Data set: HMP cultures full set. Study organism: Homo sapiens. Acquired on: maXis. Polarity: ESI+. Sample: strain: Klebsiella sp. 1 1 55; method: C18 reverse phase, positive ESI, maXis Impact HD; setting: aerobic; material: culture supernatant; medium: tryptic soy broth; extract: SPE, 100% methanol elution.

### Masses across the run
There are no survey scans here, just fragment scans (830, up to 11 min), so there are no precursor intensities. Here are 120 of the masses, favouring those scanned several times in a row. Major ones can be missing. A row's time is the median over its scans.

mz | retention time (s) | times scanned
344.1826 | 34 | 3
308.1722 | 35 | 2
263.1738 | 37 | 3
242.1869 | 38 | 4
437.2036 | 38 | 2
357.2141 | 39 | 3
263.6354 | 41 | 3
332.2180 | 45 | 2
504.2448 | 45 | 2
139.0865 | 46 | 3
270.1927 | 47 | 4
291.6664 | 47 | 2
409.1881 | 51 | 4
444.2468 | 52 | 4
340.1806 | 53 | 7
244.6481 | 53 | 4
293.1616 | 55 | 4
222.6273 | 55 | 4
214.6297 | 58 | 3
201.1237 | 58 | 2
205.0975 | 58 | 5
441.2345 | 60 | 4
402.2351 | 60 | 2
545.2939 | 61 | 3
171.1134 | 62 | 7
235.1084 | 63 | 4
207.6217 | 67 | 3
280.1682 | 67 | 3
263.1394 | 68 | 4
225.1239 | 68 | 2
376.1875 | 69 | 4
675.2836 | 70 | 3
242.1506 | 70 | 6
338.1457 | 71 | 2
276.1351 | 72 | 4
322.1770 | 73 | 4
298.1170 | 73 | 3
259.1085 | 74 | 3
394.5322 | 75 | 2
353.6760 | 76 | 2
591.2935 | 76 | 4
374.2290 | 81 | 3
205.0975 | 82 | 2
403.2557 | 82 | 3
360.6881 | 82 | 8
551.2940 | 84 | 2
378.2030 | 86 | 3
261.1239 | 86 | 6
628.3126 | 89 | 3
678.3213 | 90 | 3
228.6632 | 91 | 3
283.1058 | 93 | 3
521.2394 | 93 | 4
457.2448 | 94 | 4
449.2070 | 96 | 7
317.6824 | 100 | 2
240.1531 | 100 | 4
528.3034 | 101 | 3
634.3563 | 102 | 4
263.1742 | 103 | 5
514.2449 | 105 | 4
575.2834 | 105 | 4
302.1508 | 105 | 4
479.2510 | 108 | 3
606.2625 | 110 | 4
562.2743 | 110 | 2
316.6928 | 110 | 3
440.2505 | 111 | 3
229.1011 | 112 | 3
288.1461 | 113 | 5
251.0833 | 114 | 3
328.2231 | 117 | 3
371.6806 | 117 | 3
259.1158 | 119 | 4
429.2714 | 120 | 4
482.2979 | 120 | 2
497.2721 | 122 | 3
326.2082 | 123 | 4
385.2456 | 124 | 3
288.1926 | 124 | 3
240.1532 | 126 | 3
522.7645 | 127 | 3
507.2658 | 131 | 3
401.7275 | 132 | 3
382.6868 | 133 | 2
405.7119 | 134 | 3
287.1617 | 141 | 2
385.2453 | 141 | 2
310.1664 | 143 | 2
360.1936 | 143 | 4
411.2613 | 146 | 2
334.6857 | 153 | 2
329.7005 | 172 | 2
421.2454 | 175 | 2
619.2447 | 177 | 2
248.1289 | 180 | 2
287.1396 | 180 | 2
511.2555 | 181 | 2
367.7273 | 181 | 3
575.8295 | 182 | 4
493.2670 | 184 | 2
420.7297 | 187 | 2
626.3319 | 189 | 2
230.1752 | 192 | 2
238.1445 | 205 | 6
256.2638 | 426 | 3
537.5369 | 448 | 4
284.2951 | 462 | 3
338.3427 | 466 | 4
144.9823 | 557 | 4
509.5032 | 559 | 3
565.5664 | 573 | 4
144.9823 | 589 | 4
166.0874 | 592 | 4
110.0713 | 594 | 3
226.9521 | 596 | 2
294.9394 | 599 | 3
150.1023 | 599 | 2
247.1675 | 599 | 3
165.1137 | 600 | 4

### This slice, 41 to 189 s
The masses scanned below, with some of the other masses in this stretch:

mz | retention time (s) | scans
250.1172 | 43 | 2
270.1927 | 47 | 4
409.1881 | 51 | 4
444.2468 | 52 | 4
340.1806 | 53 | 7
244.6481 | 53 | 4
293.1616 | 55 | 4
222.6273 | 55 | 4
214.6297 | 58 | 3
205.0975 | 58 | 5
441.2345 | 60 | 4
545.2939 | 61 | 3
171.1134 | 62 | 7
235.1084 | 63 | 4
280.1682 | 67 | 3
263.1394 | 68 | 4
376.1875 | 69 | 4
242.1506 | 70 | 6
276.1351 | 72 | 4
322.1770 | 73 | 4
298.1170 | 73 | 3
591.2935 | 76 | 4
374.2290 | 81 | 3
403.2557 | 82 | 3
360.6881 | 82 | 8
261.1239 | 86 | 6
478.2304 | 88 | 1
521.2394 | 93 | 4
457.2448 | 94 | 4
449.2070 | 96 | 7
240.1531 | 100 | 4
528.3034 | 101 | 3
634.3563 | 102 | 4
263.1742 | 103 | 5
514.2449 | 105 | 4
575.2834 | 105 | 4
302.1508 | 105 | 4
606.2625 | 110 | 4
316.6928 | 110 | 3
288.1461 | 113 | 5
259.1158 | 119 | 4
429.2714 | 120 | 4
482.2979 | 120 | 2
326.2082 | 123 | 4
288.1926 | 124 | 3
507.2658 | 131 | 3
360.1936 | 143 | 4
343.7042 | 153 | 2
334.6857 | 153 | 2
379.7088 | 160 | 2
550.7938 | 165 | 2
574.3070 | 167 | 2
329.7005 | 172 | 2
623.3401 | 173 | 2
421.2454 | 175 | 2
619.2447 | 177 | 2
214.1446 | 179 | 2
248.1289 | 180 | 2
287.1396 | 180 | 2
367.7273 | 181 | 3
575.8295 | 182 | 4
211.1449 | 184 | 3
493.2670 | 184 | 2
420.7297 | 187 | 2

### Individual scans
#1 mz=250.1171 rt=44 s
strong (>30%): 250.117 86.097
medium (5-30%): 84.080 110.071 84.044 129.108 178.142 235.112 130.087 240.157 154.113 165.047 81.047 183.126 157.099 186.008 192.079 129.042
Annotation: The ion is C10H17N3NaO3+. Class: Carboxylic acids and derivatives. This ion alone may not settle the call.
Fragment ions: 84.044: C4H6NO+ (loss of C6H11N2NaO2) | 84.080: C5H10N+ (loss of C5H7N2NaO3) | 86.097: C5H12N+ (loss of C5H5N2NaO3) | 110.071: C5H8N3+ (loss of C5H9NaO3) | 129.042: C6H6N2Na+ (loss of C4H11NO3) | 130.087: C6H12NO2+ (loss of C4H5N2NaO) | 250.117: C10H17N3NaO3+ precursor

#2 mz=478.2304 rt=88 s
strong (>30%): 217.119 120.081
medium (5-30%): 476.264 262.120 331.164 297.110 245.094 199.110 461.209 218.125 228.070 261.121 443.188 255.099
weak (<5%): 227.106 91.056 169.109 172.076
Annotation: Ion C22H32N5O7+, likely [M+H]+ of C22H31N5O7; structure open. Class: Polypeptides.
Fragment ions: 120.081: C8H10N+ | 172.076: C11H10NO+ | 217.119: C9H17N2O4+ | 227.106: C15H15O2+ | 331.164: C18H23N2O4+ (loss of C4H9N3O3) | 443.188: C22H27N4O6+ (loss of H2O + NH3)
Ranked candidates for C22H31N5O7 [M+H]+: CC(O)C(NC(=O)C1CCCN1C(=O)C(CC(N)=O)NC(=O)C(N)Cc1ccccc1)C(=O)O (in silico) 0.20 | something else 0.80

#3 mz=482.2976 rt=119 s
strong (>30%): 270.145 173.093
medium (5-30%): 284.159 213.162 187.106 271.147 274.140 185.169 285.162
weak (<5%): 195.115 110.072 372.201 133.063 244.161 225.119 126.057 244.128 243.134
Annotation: Ion C23H40N5O6+, likely [M+H]+ of C23H39N5O6; structure open. Class: Polypeptides.
Fragment ions: 173.093: C10H11N3+• | 213.162: C16H21+ | 270.145: C12H20N3O4+ | 274.140: C11H20N3O5+ | 284.159: C13H22N3O4+ (loss of C10H18N2O2)

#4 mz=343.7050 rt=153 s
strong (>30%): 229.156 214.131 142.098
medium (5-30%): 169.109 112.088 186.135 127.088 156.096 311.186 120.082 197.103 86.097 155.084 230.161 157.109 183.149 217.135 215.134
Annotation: By mass alone: 120.082 C8H10N+, 86.097 C5H12N+.

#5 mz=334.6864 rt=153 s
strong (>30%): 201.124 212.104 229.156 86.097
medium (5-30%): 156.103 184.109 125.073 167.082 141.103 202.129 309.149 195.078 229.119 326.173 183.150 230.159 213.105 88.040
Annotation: By mass alone: 88.040 C3H6NO2+, 86.097 C5H12N+. Possible markers: 86.097 (leucine or isoleucine immonium).

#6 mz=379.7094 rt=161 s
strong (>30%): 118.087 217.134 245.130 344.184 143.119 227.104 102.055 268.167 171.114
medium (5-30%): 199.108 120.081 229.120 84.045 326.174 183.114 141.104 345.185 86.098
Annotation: By mass alone: 143.119 C7H15N2O+, 120.081 C8H10N+, 102.055 C4H8NO2+, 84.045 C4H6NO+. Possible markers: 120.081 (phenylalanine immonium), 84.045 (glutamate or glutamine fragment).

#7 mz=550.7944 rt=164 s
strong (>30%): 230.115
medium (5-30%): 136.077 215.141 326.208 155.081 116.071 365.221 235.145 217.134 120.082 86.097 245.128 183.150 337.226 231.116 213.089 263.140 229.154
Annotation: By mass alone: 116.071 C5H10NO2+, 86.097 C5H12N+.

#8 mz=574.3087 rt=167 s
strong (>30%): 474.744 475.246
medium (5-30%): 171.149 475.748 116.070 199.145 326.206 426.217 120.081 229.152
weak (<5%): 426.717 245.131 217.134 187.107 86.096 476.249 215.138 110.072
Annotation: Tentative composition C25H44N5O10+. The call may need more than this one scan. Some main peaks are unassigned, so the spectrum may be mixed.

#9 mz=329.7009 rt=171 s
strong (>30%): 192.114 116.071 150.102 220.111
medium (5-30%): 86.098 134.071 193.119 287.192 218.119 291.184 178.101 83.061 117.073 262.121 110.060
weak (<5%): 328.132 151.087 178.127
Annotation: By mass alone: 116.071 C5H10NO2+, 83.061 C4H7N2+.

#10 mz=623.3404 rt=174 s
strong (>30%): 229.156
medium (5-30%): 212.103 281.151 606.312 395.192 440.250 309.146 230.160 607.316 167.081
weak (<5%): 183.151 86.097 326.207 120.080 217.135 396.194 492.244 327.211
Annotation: Ion C29H47N6O9+, likely [M+H]+ of C29H46N6O9; structure open.
Fragment ions: 86.097: C5H12N+ | 120.080: C8H10N+ | 167.081: C8H11N2O2+ | 212.103: C9H14N3O3+ | 229.156: C11H21N2O3+ | 326.207: C16H28N3O4+ | 395.192: C18H27N4O6+ | 606.312: C29H44N5O9+ (loss of NH3)

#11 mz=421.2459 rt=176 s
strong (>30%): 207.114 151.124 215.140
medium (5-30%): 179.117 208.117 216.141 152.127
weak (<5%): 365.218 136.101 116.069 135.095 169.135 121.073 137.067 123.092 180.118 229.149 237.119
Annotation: Ion C21H33N4O5+, likely [M+H]+ of C21H32N4O5; structure open. Class: Carboxylic acids and derivatives.
Fragment ions: 151.124: C9H15N2+ | 179.117: C10H15N2O+ | 215.140: C10H19N2O3+

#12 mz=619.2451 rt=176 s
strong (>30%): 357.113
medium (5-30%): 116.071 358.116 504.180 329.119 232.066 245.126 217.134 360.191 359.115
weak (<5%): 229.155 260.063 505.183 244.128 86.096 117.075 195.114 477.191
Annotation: Ion C29H39N4O9S+, likely [M+H]+ of C29H38N4O9S; structure open.
Fragment ions: 116.071: C5H10NO2+ | 217.134: C13H17N2O+ | 229.155: C11H21N2O3+ | 232.066: C5H14NO9+ | 245.126: C14H17N2O2+ | 360.191: C19H26N3O4+ | 504.180: C24H30N3O7S+ (loss of C5H9NO2)

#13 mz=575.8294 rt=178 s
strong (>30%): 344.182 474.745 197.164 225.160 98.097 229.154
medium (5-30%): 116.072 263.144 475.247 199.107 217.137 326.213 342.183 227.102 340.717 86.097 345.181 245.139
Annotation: By mass alone: 98.097 C6H12N+, 86.097 C5H12N+. Possible markers: 86.097 (leucine or isoleucine immonium).

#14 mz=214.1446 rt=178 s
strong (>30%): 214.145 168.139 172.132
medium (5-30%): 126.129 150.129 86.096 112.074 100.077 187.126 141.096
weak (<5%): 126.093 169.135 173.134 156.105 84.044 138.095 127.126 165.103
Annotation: Precursor loses C2H2O to 172.132, CH2O2 to 168.139, CH2O2 + H2O to 150.129. By mass alone: 86.096 C5H12N+, 84.044 C4H6NO+.

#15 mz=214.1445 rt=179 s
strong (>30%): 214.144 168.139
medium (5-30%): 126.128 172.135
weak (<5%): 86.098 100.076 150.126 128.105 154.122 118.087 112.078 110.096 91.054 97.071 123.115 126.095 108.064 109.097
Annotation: Ion C11H20NO3+, likely [M+H]+ of C11H19NO3; structure open. Class: Carboxylic acids and derivatives.
Fragment ions: 100.076: C5H10NO+ (loss of C6H10O2) | 126.128: C8H16N+ (loss of C3H4O3) | 168.139: C10H18NO+ (loss of CH2O2) | 214.144: C11H20NO3+ precursor
Ranked candidates for C11H19NO3 [M+H]+: 4-methyl-2-[[(Z)-4-oxopent-2-en-2-yl]amino]pentanoic acid, CC(=O)C=C(C)NC(CC(C)C)C(=O)O 0.30 | CCC(C)C(NC(C)=CC(C)=O)C(=O)O (in silico) 0.03 | something else 0.67

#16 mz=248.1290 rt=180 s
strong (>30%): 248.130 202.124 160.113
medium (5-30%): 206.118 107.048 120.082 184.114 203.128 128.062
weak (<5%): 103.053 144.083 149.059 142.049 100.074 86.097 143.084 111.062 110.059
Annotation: Precursor loses C2H2O to 206.118, CH2O2 to 202.124, CH2O2 + H2O to 184.114. By mass alone: 142.049 C6H8NO3+, 86.097 C5H12N+.

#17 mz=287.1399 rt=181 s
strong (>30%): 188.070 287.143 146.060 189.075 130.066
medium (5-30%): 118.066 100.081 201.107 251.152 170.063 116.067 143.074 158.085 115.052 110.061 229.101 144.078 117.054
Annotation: By mass alone: 130.066 C9H8N+, 118.066 C8H8N+, 117.054 C5H9O3+. Possible markers: 130.066 (indole methylene).

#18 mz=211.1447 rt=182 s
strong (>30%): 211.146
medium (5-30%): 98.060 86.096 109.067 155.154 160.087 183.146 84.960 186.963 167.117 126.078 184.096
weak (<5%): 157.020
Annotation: By mass alone: 155.154 C9H19N2+, 86.096 C5H12N+. Possible markers: 86.096 (leucine or isoleucine immonium).

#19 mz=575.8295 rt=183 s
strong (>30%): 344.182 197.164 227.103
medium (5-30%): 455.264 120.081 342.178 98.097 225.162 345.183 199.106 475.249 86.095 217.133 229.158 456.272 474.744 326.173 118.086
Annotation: By mass alone: 120.081 C8H10N+, 118.086 C5H12NO2+, 98.097 C6H12N+. Possible markers: 120.081 (phenylalanine immonium).

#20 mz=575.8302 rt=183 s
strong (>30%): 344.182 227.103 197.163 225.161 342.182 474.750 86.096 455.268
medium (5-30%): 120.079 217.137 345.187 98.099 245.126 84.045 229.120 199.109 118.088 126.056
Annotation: By mass alone: 126.056 C6H8NO2+, 86.096 C5H12N+, 84.045 C4H6NO+. Possible markers: 86.096 (leucine or isoleucine immonium), 84.045 (glutamate or glutamine fragment).

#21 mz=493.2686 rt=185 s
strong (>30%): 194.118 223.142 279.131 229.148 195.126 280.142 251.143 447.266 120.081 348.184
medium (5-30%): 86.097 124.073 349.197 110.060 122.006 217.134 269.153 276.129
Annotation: Ion C24H37N4O7+, likely [M+H]+ of C24H36N4O7; structure open. A better scan would help confirm this.
Fragment ions: 86.097: C5H12N+ | 110.060: C6H8NO+ | 120.081: C8H10N+ | 124.073: C5H8N4+• | 194.118: C11H16NO2+ | 195.126: C11H17NO2+• | 217.134: C13H17N2O+ | 223.142: C12H19N2O2+ | 251.143: C18H19O+ | 269.153: C18H21O2+ | 279.131: C14H19N2O4+ | 280.142: C14H20N2O4+• | 348.184: C22H24N2O2+• | 349.197: C15H29N2O7+ (loss of C9H8N2)

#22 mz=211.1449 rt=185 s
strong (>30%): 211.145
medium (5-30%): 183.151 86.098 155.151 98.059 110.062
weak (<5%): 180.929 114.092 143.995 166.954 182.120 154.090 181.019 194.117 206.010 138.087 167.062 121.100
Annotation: The ion is C11H19N2O2+.

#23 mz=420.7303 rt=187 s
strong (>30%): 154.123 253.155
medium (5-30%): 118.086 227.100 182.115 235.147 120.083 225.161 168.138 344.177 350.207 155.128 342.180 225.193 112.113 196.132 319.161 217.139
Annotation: By mass alone: 154.123 C9H16NO+, 118.086 C5H12NO2+, 112.113 C7H14N+.

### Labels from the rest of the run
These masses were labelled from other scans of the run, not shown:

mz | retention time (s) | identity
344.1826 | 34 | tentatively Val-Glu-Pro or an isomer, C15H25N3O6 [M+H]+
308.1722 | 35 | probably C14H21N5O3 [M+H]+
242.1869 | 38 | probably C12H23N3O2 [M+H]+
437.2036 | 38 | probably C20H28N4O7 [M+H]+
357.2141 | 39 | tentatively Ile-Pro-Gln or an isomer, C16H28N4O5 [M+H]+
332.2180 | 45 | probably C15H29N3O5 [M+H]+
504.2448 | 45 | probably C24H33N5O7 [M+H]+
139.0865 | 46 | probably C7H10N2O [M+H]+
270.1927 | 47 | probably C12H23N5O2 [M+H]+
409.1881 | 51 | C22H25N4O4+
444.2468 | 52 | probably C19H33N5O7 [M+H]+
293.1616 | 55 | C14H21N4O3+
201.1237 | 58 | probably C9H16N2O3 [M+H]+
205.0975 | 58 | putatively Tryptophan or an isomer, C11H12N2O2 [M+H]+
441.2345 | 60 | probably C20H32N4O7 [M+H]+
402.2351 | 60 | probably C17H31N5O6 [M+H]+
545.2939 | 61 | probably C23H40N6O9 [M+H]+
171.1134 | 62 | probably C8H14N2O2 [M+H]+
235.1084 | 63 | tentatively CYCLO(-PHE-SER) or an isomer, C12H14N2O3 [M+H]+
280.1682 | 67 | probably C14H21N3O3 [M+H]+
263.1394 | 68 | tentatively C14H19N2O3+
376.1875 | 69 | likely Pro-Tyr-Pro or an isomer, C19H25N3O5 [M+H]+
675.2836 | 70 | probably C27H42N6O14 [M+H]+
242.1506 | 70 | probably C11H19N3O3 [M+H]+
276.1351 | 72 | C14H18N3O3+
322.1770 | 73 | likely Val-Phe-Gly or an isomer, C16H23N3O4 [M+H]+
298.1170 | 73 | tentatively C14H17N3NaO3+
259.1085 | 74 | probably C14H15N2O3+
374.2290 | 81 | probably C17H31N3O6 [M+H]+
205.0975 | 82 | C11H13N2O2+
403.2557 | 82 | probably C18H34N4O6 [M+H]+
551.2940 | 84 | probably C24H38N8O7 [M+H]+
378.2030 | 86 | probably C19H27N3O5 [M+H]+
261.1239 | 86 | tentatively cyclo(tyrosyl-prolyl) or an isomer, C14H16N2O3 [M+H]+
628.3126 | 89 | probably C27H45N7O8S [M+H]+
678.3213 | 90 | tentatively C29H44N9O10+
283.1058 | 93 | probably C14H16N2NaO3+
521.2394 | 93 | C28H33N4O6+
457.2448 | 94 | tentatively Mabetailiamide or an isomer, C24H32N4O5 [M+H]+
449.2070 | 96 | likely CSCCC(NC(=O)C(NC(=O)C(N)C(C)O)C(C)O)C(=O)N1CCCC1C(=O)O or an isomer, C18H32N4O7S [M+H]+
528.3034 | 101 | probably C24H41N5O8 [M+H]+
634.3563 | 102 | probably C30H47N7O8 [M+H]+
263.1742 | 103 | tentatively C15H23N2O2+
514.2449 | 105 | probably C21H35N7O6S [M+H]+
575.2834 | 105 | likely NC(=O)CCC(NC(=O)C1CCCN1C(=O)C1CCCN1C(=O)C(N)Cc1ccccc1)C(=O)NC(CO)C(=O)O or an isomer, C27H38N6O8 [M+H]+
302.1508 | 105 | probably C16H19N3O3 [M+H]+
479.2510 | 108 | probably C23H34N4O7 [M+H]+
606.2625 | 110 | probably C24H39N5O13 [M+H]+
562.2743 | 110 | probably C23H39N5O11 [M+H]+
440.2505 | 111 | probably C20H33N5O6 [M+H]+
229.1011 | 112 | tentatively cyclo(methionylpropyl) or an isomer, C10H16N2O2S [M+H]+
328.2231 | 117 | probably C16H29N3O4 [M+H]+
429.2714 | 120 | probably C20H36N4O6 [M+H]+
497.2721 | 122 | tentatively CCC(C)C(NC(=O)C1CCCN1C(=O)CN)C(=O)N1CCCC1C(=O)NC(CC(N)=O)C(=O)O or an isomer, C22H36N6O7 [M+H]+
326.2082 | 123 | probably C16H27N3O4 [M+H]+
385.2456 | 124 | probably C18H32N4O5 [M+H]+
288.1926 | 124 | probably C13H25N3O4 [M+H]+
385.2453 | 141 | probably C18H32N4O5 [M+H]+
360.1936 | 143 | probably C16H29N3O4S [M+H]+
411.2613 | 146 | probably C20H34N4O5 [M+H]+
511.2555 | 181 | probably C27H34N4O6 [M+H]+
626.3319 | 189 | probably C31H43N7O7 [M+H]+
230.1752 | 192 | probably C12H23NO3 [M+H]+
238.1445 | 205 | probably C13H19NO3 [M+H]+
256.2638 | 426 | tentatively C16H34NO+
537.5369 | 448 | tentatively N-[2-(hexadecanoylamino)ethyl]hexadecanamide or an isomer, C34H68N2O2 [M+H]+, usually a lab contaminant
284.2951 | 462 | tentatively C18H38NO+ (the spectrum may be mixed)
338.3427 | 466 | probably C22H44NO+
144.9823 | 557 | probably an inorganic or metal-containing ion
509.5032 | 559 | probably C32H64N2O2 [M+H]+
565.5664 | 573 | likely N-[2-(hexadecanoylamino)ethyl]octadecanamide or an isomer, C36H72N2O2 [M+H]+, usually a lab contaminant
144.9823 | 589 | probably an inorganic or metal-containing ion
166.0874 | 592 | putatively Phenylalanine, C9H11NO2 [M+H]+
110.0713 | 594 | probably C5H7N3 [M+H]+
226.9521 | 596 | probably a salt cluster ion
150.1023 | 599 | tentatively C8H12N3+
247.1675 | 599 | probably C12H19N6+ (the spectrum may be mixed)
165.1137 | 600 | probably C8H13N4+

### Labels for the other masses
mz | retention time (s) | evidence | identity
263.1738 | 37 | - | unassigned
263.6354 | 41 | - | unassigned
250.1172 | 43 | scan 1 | probably C10H17N3NaO3+
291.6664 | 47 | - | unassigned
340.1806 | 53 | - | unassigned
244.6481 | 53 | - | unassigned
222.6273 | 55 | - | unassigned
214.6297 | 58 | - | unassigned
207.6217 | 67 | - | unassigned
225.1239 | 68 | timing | probably [M+H-NH3]+ of the molecule that gives 242.1506 (C11H19N3O3)
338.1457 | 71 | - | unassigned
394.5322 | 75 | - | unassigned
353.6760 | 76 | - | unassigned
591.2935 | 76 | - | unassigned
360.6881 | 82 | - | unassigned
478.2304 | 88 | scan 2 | probably C22H31N5O7 [M+H]+
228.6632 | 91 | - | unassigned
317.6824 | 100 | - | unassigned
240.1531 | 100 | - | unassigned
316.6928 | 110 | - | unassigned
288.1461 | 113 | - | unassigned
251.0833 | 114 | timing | probably [M+Na]+ of the molecule that gives 229.1011 (tentatively cyclo(methionylpropyl) or an isomer)
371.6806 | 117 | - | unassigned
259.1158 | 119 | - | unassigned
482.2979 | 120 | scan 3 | probably C23H39N5O6 [M+H]+
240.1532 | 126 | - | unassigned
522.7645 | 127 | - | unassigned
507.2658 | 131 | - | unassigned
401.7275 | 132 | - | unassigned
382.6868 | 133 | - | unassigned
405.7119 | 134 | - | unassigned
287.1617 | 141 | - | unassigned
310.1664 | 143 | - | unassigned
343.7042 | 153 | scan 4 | unassigned
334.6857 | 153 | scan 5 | unassigned
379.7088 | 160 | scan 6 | unassigned
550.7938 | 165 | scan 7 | unassigned
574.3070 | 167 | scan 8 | tentatively C25H44N5O10+ (the spectrum may be mixed)
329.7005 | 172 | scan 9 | unassigned
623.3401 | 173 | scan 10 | probably C29H46N6O9 [M+H]+
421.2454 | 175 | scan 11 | probably C21H32N4O5 [M+H]+
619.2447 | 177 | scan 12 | probably C29H38N4O9S [M+H]+
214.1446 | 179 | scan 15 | probably C11H19NO3 [M+H]+
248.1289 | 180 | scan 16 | unassigned
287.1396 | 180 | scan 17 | unassigned
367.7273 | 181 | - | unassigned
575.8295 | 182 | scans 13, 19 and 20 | unassigned
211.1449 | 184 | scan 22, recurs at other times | probably C11H19N2O2+ (perhaps background, or a peak's tail)
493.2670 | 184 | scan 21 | probably C24H36N4O7 [M+H]+
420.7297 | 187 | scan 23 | unassigned
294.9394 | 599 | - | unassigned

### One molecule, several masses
- At 70 s, 2 masses probably come from one molecule, C11H19N3O3: 242.1506 [M+H]+ and 225.1239 [M+H-NH3]+.
- At 112 s, 2 masses probably come from one molecule, tentatively cyclo(methionylpropyl) or an isomer (C10H16N2O2S): 229.1011 [M+H]+ and 251.0833 [M+Na]+.